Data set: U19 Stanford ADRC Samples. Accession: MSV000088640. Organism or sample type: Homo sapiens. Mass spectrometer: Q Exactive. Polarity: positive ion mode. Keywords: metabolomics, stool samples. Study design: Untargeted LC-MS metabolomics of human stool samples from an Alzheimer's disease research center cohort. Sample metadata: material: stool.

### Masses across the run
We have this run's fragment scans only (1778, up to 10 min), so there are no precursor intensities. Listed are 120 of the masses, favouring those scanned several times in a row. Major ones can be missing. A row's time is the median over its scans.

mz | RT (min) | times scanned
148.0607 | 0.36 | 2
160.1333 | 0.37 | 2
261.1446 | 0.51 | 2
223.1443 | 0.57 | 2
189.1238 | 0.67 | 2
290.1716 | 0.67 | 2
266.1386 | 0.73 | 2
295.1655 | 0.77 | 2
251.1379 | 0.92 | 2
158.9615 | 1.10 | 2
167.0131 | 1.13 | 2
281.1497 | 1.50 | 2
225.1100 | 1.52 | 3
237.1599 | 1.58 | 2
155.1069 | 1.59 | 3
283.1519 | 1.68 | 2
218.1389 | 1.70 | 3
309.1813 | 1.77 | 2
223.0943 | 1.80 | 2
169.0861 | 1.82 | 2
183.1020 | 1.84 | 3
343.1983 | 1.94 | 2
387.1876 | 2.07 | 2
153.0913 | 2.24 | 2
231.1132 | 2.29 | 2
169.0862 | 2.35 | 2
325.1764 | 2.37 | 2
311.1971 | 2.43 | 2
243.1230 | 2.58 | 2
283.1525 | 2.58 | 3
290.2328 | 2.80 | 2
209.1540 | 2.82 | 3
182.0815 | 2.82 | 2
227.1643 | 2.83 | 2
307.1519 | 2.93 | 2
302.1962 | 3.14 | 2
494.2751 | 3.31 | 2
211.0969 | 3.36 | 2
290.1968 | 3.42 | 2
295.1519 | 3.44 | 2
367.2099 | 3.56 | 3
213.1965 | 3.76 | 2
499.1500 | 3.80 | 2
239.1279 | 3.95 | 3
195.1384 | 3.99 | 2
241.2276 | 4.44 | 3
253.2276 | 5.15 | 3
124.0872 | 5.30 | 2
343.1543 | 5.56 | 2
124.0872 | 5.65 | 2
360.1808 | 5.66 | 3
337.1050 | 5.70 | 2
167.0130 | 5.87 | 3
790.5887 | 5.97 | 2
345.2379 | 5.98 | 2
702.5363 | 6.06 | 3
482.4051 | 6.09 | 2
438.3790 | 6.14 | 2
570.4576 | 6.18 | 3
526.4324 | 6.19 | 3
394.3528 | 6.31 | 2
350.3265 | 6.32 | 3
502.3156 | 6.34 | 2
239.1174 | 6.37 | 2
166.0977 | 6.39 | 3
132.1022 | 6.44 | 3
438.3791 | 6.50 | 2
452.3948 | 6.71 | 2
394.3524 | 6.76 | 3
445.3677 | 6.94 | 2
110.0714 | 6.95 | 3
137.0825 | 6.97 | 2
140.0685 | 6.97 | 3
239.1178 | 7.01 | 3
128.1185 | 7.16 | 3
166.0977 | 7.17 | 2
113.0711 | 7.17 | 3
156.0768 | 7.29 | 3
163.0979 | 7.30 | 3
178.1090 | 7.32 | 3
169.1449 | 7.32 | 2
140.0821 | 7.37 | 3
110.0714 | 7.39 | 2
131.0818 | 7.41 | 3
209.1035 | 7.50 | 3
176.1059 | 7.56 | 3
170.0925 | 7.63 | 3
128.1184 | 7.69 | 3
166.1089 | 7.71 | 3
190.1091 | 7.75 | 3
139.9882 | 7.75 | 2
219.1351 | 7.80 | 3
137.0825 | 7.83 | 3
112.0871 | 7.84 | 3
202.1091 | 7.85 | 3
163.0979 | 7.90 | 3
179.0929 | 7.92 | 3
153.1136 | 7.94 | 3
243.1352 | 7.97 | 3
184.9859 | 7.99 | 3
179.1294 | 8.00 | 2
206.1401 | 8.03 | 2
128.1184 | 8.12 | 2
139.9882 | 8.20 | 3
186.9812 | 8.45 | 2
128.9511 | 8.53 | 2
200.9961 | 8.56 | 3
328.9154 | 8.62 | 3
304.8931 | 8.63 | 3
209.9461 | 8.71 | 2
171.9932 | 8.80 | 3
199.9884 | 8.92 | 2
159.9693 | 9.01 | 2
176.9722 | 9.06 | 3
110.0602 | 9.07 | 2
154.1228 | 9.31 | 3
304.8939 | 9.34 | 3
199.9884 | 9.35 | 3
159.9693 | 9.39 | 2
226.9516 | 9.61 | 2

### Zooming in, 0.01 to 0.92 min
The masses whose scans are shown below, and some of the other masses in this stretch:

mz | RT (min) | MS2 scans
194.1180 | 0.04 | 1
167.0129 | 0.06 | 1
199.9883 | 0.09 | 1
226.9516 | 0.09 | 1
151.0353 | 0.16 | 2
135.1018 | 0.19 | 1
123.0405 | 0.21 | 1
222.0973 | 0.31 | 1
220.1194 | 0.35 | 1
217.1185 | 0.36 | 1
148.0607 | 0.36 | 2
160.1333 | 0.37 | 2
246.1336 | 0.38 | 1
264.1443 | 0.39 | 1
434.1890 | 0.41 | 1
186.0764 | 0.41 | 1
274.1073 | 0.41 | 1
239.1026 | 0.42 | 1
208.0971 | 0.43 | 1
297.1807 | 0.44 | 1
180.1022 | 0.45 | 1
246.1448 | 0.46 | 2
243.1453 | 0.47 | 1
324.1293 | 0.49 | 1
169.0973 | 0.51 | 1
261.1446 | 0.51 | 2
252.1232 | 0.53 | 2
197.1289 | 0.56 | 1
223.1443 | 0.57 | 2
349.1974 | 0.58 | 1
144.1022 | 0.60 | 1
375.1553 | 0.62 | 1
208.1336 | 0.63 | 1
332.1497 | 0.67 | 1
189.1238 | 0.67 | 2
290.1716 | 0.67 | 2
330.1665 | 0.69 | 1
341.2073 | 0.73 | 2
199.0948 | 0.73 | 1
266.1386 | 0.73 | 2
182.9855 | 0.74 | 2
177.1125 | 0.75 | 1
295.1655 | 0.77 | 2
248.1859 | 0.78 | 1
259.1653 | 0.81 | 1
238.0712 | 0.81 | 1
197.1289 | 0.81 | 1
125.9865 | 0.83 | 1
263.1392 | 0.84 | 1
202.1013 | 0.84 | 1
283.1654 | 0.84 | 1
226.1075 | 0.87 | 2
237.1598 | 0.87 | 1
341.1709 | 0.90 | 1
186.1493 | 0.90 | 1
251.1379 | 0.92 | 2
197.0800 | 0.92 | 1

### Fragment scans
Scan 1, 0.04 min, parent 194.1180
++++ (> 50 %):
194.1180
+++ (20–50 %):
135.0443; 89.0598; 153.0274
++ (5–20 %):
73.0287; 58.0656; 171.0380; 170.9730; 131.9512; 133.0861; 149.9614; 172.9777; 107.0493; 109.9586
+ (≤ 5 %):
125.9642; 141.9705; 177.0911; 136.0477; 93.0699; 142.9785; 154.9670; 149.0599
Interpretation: Ion formula probably C11H16NO2+.
Annotated peaks: 194.1180: precursor | 177.0911: C11H13O2+ | 149.0599: C9H9O2+ | 135.0443: C8H7O2+ | 107.0493: C7H7O+ | 93.0699: C7H9+ | 73.0287: C3H5O2+ | 58.0656: C3H8N+
Ranked candidates: (4-carboxyphenyl)methyl-trimethylazanium, C[N+](C)(C)Cc1ccc(C(=O)O)cc1 as [M]+ (0.19) | (3-carboxyphenyl)methyl-trimethylazanium, C[N+](C)(C)Cc1cccc(C(=O)O)c1 as [M]+ (0.07) | 1,3-Benzodioxolylbutanamine, CCC(N)Cc1ccc2c(c1)OCO2 as [M+H]+ (0.06) | something else (0.68)

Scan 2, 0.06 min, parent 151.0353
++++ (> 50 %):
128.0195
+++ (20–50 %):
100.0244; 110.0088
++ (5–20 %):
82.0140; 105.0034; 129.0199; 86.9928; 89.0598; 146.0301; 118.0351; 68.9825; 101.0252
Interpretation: Probably not a sample metabolite as such: magnesium adduct ion, MgC5H7N2O2+.

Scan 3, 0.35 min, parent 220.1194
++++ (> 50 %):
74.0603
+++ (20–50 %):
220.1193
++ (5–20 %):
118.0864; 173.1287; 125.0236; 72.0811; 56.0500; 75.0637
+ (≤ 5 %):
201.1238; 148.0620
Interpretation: Tentatively Zeatin, CC(=CCNc1nc[nH]c2ncnc1-2)CO (C10H13N5O, [M+H]+).
Annotated peaks: 220.1193: precursor | 148.0620: C6H6N5+ | 74.0603: C3H8NO+ | 72.0811: C4H10N+ | 56.0500: C3H6N+
Ranked candidates for C10H13N5O [M+H]+: Zeatin, CC(=CCNc1nc[nH]c2ncnc1-2)CO (0.62) | 1-(7H-purin-6-yl)piperidin-4-ol, OC1CCN(c2ncnc3nc[nH]c23)CC1 (0.04) | something else (0.34)

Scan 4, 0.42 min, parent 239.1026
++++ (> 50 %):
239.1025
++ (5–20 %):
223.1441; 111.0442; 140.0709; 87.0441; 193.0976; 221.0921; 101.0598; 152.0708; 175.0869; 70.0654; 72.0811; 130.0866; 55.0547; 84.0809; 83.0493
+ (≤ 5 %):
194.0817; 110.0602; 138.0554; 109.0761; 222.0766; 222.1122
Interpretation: Likely formula C11H14N2O4 ([M+H]+, ion C11H15N2O4+).
Annotated peaks: 239.1025: precursor | 222.0766: C11H12NO4+ | 221.0921: C11H13N2O3+ | 194.0817: C10H12NO3+ | 193.0976: C10H13N2O2+ | 175.0869: C10H11N2O+ | 152.0708: C8H10NO2+ | 140.0709: C7H10NO2+ | 138.0554: C7H8NO2+ | 130.0866: C6H12NO2+ | 111.0442: C6H7O2+ | 110.0602: C6H8NO+ | 109.0761: C6H9N2+ | 101.0598: C5H9O2+ | 87.0441: C4H7O2+ | 84.0809: C5H10N+ | 83.0493: C5H7O+ | 72.0811: C4H10N+ | 70.0654: C4H8N+ | 55.0547: C4H7+
Ranked candidates for C11H14N2O4 [M+H]+: 4-AHCP, NC(CC1=CCCCc2o[nH]c(=O)c21)C(=O)O (0.06) | 2-(pyridin-3-ylmethylamino)pentanedioic acid, O=C(O)CCC(NCc1cccnc1)C(=O)O (0.04) | something else (0.90)

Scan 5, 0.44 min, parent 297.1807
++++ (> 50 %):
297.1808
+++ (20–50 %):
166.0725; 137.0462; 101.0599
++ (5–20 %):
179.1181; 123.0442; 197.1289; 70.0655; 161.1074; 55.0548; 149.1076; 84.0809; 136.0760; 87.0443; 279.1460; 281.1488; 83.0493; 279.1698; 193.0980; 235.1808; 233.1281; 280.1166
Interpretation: Ion formula probably C15H25N2O4+. The call may need more than this one scan.
Annotated peaks: 297.1808: precursor | 279.1698: C15H23N2O3+ | 279.1460: C15H21NO4+• | 235.1808: C14H23N2O+ | 233.1281: C13H17N2O2+ | 197.1289: C10H17N2O2+ | 193.0980: C10H13N2O2+ | 179.1181: C10H15N2O+ | 161.1074: C10H13N2+ | 149.1076: C9H13N2+ | 136.0760: C8H10NO+ | 123.0442: C7H7O2+ | 101.0599: C5H9O2+ | 87.0443: C4H7O2+ | 84.0809: C5H10N+ | 83.0493: C5H7O+ | 70.0655: C4H8N+ | 55.0548: C4H7+

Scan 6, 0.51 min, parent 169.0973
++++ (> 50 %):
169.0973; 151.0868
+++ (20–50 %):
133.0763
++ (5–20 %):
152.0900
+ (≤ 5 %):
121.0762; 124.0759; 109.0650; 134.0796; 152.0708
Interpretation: Likely formula C8H12N2O2 ([M+H]+, ion C8H13N2O2+).
Annotated peaks: 169.0973: precursor | 152.0708: C8H10NO2+ | 151.0868: C8H11N2O+ | 133.0763: C8H9N2+ | 124.0759: C7H10NO+ | 121.0762: C7H9N2+ | 109.0650: C7H9O+
Ranked candidates for C8H12N2O2 [M+H]+: 2-[5-(2-hydroxyethyl)pyrazin-2-yl]ethanol, OCCc1cnc(CCO)cn1 (0.30) | 2-[3-(2-hydroxyethyl)pyrazin-2-yl]ethanol, OCCc1nccnc1CCO (0.11) | something else (0.59)

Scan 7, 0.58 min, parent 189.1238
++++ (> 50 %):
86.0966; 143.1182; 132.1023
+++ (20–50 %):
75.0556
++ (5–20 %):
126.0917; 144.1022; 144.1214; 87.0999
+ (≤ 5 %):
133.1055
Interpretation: Likely formula C8H16N2O3 ([M+H]+, ion C8H17N2O3+).
Annotated peaks: 144.1022: C7H14NO2+ | 143.1182: C7H15N2O+ | 132.1023: C6H14NO2+ | 126.0917: C7H12NO+ | 86.0966: C5H12N+ | 75.0556: C2H7N2O+
Ranked candidates for C8H16N2O3 [M+H]+: Gly-Ile, CCC(C)C(NC(=O)CN)C(=O)O (0.15) | Gly-Leu, CC(C)CC(NC(=O)CN)C(=O)O (0.12) | something else (0.73)

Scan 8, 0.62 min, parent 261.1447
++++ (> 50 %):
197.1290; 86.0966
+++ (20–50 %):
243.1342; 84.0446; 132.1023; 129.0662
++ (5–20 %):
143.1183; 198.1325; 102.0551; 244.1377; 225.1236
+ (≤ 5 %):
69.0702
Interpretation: Likely formula C11H20N2O5 ([M+H]+, ion C11H21N2O5+).
Annotated peaks: 243.1342: C11H19N2O4+ | 225.1236: C11H17N2O3+ | 197.1290: C10H17N2O2+ | 143.1183: C7H15N2O+ | 132.1023: C6H14NO2+ | 129.0662: C5H9N2O2+ | 102.0551: C4H8NO2+ | 86.0966: C5H12N+ | 84.0446: C4H6NO+ | 69.0702: C5H9+
Ranked candidates for C11H20N2O5 [M+H]+: glutamylisoleucine, CCC(C)C(NC(=O)C(N)CCC(=O)O)C(=O)O (0.43) | Glu-Leu, CC(C)CC(NC(=O)C(N)CCC(=O)O)C(=O)O (0.03) | gamma-Glu-Ile, CCC(C)C(NC(=O)CCC(N)C(=O)O)C(=O)O (0.03) | something else (0.51)

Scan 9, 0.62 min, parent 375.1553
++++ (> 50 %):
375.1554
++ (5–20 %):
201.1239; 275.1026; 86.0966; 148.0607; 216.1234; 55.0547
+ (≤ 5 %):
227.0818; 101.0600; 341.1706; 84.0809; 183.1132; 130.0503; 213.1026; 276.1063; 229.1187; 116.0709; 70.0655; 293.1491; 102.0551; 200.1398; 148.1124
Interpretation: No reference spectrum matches. Tentative formulas, best first: C19H23N2O6+ 0.73. Top candidate: [M+H]+ of C19H22N2O6. If C19H23N2O6+: peaks explained: 293.1491 C15H21N2O4+, 275.1026 C14H15N2O4+, 229.1187 C10H17N2O4+, 227.0818 C13H11N2O2+, 216.1234 C10H18NO4+, 213.1026 C13H13N2O+, 201.1239 C9H17N2O3+, 183.1132 C9H15N2O2+, 148.1124 C10H14N+, 148.0607 C5H10NO4+, 130.0503 C5H8NO3+, 116.0709 C5H10NO2+, 102.0551 C4H8NO2+, 101.0600 C5H9O2+, 86.0966 C5H12N+, 84.0809 C5H10N+, 70.0655 C4H8N+, 55.0547 C4H7+. Mass differences fit C6H10O5 to 213.1026.

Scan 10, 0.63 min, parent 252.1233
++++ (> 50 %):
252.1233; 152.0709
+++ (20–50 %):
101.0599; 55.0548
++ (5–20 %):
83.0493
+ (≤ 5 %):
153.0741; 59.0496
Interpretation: Composition C13H18NO4+; not identified further.
Annotated peaks: 252.1233: precursor | 152.0709: C8H10NO2+ | 101.0599: C5H9O2+ | 83.0493: C5H7O+ | 59.0496: C3H7O+ | 55.0548: C4H7+

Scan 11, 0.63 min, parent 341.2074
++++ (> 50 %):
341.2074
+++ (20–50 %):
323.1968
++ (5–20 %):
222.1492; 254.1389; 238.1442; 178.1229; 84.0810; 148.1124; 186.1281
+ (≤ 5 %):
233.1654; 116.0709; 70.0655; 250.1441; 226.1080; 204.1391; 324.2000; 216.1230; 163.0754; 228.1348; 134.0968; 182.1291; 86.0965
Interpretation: Likely formula C17H28N2O5 ([M+H]+, ion C17H29N2O5+).
Annotated peaks: 341.2074: precursor | 323.1968: C17H27N2O4+ | 254.1389: C13H20NO4+ | 250.1441: C14H20NO3+ | 238.1442: C13H20NO3+ | 233.1654: C14H21N2O+ | 226.1080: C11H16NO4+ | 222.1492: C13H20NO2+ | 216.1230: C10H18NO4+ | 204.1391: C13H18NO+ | 186.1281: C13H16N+ | 178.1229: C11H16NO+ | 163.0754: C10H11O2+ | 148.1124: C10H14N+ | 134.0968: C9H12N+ | 116.0709: C5H10NO2+ | 86.0965: C5H12N+ | 84.0810: C5H10N+ | 70.0655: C4H8N+

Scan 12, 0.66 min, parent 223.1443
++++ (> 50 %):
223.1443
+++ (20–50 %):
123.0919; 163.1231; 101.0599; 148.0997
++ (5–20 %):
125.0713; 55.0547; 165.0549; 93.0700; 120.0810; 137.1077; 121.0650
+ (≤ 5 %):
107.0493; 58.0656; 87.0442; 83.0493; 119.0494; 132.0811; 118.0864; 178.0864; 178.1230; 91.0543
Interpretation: Ion formula probably C12H19N2O2+.
Annotated peaks: 223.1443: precursor | 178.1230: C11H16NO+ | 178.0864: C10H12NO2+ | 163.1231: C10H15N2+ | 148.0997: C9H12N2+• | 137.1077: C8H13N2+ | 132.0811: C9H10N+ | 125.0713: C6H9N2O+ | 123.0919: C7H11N2+ | 121.0650: C8H9O+ | 120.0810: C8H10N+ | 119.0494: C8H7O+ | 118.0864: C5H12NO2+ | 107.0493: C7H7O+ | 101.0599: C5H9O2+ | 93.0700: C7H9+ | 91.0543: C7H7+ | 87.0442: C4H7O2+ | 83.0493: C5H7O+ | 58.0656: C3H8N+ | 55.0547: C4H7+

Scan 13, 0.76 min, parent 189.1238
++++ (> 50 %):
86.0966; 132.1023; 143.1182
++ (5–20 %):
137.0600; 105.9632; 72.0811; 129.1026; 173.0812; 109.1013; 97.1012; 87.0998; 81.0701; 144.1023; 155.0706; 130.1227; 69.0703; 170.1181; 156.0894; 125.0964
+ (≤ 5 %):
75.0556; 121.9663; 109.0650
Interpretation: Likely formula C8H16N2O3 ([M+H]+, ion C8H17N2O3+). Class: Carboxylic acids and derivatives.
Annotated peaks: 144.1023: C7H14NO2+ | 143.1182: C7H15N2O+ | 132.1023: C6H14NO2+ | 130.1227: C7H16NO+ | 129.1026: C6H13N2O+ | 109.0650: C7H9O+ | 97.1012: C7H13+ | 86.0966: C5H12N+ | 81.0701: C6H9+ | 75.0556: C2H7N2O+ | 72.0811: C4H10N+ | 69.0703: C5H9+
Ranked candidates for C8H16N2O3 [M+H]+: Gly-Leu, CC(C)CC(NC(=O)CN)C(=O)O (0.34) | Gly-Ile, CCC(C)C(NC(=O)CN)C(=O)O (0.08) | something else (0.58)

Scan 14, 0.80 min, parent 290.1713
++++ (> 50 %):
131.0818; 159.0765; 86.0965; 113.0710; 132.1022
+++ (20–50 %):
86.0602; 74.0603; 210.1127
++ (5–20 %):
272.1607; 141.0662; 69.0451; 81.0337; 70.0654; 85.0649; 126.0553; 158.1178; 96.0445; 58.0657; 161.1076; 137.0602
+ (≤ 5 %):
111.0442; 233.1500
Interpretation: Likely formula C12H23N3O5 ([M+H]+, ion C12H24N3O5+).
Annotated peaks: 272.1607: C12H22N3O4+ | 233.1500: C10H21N2O4+ | 210.1127: C11H16NO3+ | 161.1076: C10H13N2+ | 159.0765: C6H11N2O3+ | 158.1178: C8H16NO2+ | 141.0662: C6H9N2O2+ | 137.0602: C8H9O2+ | 132.1022: C6H14NO2+ | 131.0818: C5H11N2O2+ | 126.0553: C6H8NO2+ | 113.0710: C5H9N2O+ | 111.0442: C6H7O2+ | 96.0445: C5H6NO+ | 86.0965: C5H12N+ | 86.0602: C4H8NO+ | 85.0649: C5H9O+ | 81.0337: C5H5O+ | 74.0603: C3H8NO+ | 70.0654: C4H8N+ | 69.0451: C3H5N2+ | 58.0657: C3H8N+

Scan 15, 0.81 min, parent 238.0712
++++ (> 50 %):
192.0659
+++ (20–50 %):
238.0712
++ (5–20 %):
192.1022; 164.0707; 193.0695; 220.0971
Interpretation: Likely formula C11H11NO5 ([M+H]+, ion C11H12NO5+).
Annotated peaks: 238.0712: precursor | 192.0659: C10H10NO3+ | 164.0707: C9H10NO2+

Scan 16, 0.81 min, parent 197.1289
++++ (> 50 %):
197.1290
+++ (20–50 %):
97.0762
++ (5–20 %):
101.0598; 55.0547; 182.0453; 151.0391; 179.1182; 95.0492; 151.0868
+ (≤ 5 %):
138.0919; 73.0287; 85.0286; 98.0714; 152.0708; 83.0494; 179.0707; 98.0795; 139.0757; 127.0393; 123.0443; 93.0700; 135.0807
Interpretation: Likely formula C10H16N2O2 ([M+H]+, ion C10H17N2O2+). A better scan would help confirm this.
Annotated peaks: 197.1290: precursor | 179.1182: C10H15N2O+ | 152.0708: C8H10NO2+ | 151.0868: C8H11N2O+ | 139.0757: C8H11O2+ | 138.0919: C8H12NO+ | 135.0807: C9H11O+ | 123.0443: C7H7O2+ | 101.0598: C5H9O2+ | 97.0762: C5H9N2+ | 95.0492: C6H7O+ | 93.0700: C7H9+ | 85.0286: C4H5O2+ | 83.0494: C5H7O+ | 73.0287: C3H5O2+ | 55.0547: C4H7+

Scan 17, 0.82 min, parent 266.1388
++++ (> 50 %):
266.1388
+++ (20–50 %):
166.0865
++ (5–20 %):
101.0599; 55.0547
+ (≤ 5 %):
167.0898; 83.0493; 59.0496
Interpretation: Ion formula probably C14H20NO4+.
Annotated peaks: 266.1388: precursor | 166.0865: C9H12NO2+ | 101.0599: C5H9O2+ | 83.0493: C5H7O+ | 59.0496: C3H7O+ | 55.0547: C4H7+

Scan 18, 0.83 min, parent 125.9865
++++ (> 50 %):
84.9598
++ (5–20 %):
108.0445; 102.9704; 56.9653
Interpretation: Probably not a sample metabolite as such: calcium adduct ion, CaC3H4NO2+.

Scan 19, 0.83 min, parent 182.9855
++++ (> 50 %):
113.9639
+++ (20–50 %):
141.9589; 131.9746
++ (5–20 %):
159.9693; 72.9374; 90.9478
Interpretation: Reads as inorganic or metal-containing ion.

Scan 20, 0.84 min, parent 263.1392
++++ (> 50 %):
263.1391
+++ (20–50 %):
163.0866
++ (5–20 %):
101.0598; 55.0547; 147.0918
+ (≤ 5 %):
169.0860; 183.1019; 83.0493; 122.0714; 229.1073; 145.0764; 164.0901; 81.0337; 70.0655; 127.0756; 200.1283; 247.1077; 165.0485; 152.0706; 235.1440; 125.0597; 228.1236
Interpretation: Ion formula probably C14H19N2O3+. A better scan would help confirm this.
Annotated peaks: 263.1391: precursor | 247.1077: C13H15N2O3+ | 235.1440: C13H19N2O2+ | 183.1019: C10H15O3+ | 169.0860: C9H13O3+ | 163.0866: C9H11N2O+ | 152.0706: C8H10NO2+ | 147.0918: C9H11N2+ | 145.0764: C9H9N2+ | 127.0756: C7H11O2+ | 125.0597: C7H9O2+ | 101.0598: C5H9O2+ | 83.0493: C5H7O+ | 81.0337: C5H5O+ | 70.0655: C4H8N+ | 55.0547: C4H7+

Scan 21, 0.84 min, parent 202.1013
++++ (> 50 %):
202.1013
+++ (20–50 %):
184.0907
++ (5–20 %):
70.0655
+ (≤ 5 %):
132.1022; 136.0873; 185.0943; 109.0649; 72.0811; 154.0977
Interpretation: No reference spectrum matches. Tentative formulas, best first: C8H16N3OS+ 0.68. Top candidate: [M+H]+ of C8H15N3OS. If C8H16N3OS+: assigned product ions: 184.0907 C8H14N3S+, 154.0977 C7H12N3O+, 136.0873 C7H10N3+, 109.0649 C7H9O+, 72.0811 C4H10N+, 70.0655 C4H8N+. Mass differences fit H2O to 184.0907.

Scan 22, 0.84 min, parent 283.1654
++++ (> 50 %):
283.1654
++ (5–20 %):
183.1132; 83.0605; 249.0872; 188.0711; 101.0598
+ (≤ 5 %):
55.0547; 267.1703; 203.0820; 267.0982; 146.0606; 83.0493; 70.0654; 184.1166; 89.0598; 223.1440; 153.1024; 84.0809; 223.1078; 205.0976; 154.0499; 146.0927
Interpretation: Likely formula C14H22N2O4 ([M+H]+, ion C14H23N2O4+). A better scan would help confirm this.
Annotated peaks: 283.1654: precursor | 223.1440: C12H19N2O2+ | 223.1078: C11H15N2O3+ | 205.0976: C11H13N2O2+ | 203.0820: C11H11N2O2+ | 188.0711: C11H10NO2+ | 183.1132: C9H15N2O2+ | 154.0499: C7H8NO3+ | 153.1024: C8H13N2O+ | 146.0606: C9H8NO+ | 101.0598: C5H9O2+ | 84.0809: C5H10N+ | 83.0605: C4H7N2+ | 83.0493: C5H7O+ | 70.0654: C4H8N+ | 55.0547: C4H7+

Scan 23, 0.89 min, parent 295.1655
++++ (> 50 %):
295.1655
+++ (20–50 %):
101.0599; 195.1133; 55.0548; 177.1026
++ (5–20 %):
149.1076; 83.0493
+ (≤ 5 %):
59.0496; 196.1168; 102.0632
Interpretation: Composition C15H23N2O4+; not identified further.
Annotated peaks: 295.1655: precursor | 195.1133: C10H15N2O2+ | 177.1026: C10H13N2O+ | 149.1076: C9H13N2+ | 101.0599: C5H9O2+ | 83.0493: C5H7O+ | 59.0496: C3H7O+ | 55.0548: C4H7+

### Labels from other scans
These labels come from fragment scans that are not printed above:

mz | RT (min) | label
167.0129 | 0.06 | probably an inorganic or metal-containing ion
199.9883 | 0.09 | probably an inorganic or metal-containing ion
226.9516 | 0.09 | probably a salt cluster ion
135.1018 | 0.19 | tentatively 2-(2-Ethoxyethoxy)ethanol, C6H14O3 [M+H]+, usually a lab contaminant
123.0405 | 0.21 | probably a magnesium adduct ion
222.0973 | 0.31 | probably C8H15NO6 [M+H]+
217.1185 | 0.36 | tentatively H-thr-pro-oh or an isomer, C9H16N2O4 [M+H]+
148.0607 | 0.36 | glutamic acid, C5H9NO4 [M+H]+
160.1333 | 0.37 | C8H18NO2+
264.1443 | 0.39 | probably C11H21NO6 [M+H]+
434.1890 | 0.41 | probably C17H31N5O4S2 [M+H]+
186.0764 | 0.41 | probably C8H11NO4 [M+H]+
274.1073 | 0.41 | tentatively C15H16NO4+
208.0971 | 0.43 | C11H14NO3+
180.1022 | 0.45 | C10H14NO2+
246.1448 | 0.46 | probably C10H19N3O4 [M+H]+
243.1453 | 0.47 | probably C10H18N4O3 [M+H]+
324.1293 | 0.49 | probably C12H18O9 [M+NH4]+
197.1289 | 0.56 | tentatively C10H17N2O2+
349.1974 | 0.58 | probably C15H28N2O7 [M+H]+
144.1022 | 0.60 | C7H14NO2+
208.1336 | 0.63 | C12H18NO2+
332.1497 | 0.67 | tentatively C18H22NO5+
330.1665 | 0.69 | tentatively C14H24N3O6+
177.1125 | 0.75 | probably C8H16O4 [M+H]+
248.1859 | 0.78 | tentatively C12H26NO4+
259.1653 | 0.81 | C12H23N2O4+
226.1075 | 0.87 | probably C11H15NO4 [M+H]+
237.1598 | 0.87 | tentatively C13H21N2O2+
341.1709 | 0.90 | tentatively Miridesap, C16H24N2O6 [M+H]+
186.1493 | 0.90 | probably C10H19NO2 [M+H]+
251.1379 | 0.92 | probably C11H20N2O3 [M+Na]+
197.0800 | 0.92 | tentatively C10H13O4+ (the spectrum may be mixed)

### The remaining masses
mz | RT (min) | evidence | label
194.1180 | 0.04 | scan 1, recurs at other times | tentatively C11H16NO2+ (perhaps background, or a peak's tail)
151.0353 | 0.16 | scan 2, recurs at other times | probably a magnesium adduct ion (perhaps background, or a peak's tail)
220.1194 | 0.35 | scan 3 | tentatively Zeatin, C10H13N5O [M+H]+
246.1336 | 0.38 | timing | probably [M+H-H2O]+ of the molecule that gives 264.1443 (C11H21NO6)
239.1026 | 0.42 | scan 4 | probably C11H14N2O4 [M+H]+
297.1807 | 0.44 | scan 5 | tentatively C15H25N2O4+
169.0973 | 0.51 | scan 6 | probably C8H12N2O2 [M+H]+
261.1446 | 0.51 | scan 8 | probably C11H20N2O5 [M+H]+
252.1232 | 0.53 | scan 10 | C13H18NO4+
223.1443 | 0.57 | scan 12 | tentatively C12H19N2O2+
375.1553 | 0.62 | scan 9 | unknown
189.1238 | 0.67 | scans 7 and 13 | probably C8H16N2O3 [M+H]+
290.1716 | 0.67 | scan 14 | probably C12H23N3O5 [M+H]+
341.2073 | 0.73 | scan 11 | probably C17H28N2O5 [M+H]+
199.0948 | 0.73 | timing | probably [M+Na]+ of the molecule that gives 177.1125 (C8H16O4)
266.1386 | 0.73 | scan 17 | tentatively C14H20NO4+
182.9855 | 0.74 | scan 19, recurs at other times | probably an inorganic or metal-containing ion (perhaps background, or a peak's tail)
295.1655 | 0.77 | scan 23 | C15H23N2O4+
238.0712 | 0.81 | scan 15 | probably C11H11NO5 [M+H]+
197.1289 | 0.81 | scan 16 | probably C10H16N2O2 [M+H]+
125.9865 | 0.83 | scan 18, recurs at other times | probably a calcium adduct ion (perhaps background, or a peak's tail)
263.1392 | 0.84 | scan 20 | tentatively C14H19N2O3+
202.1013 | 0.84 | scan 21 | unknown
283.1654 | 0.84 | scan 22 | probably C14H22N2O4 [M+H]+

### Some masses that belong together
- At 0.39 min, 2 masses probably come from one molecule, C11H21NO6: 264.1443 [M+H]+ and 246.1336 [M+H-H2O]+.
- At 0.75 min, 2 masses probably come from one molecule, C8H16O4: 177.1125 [M+H]+ and 199.0948 [M+Na]+.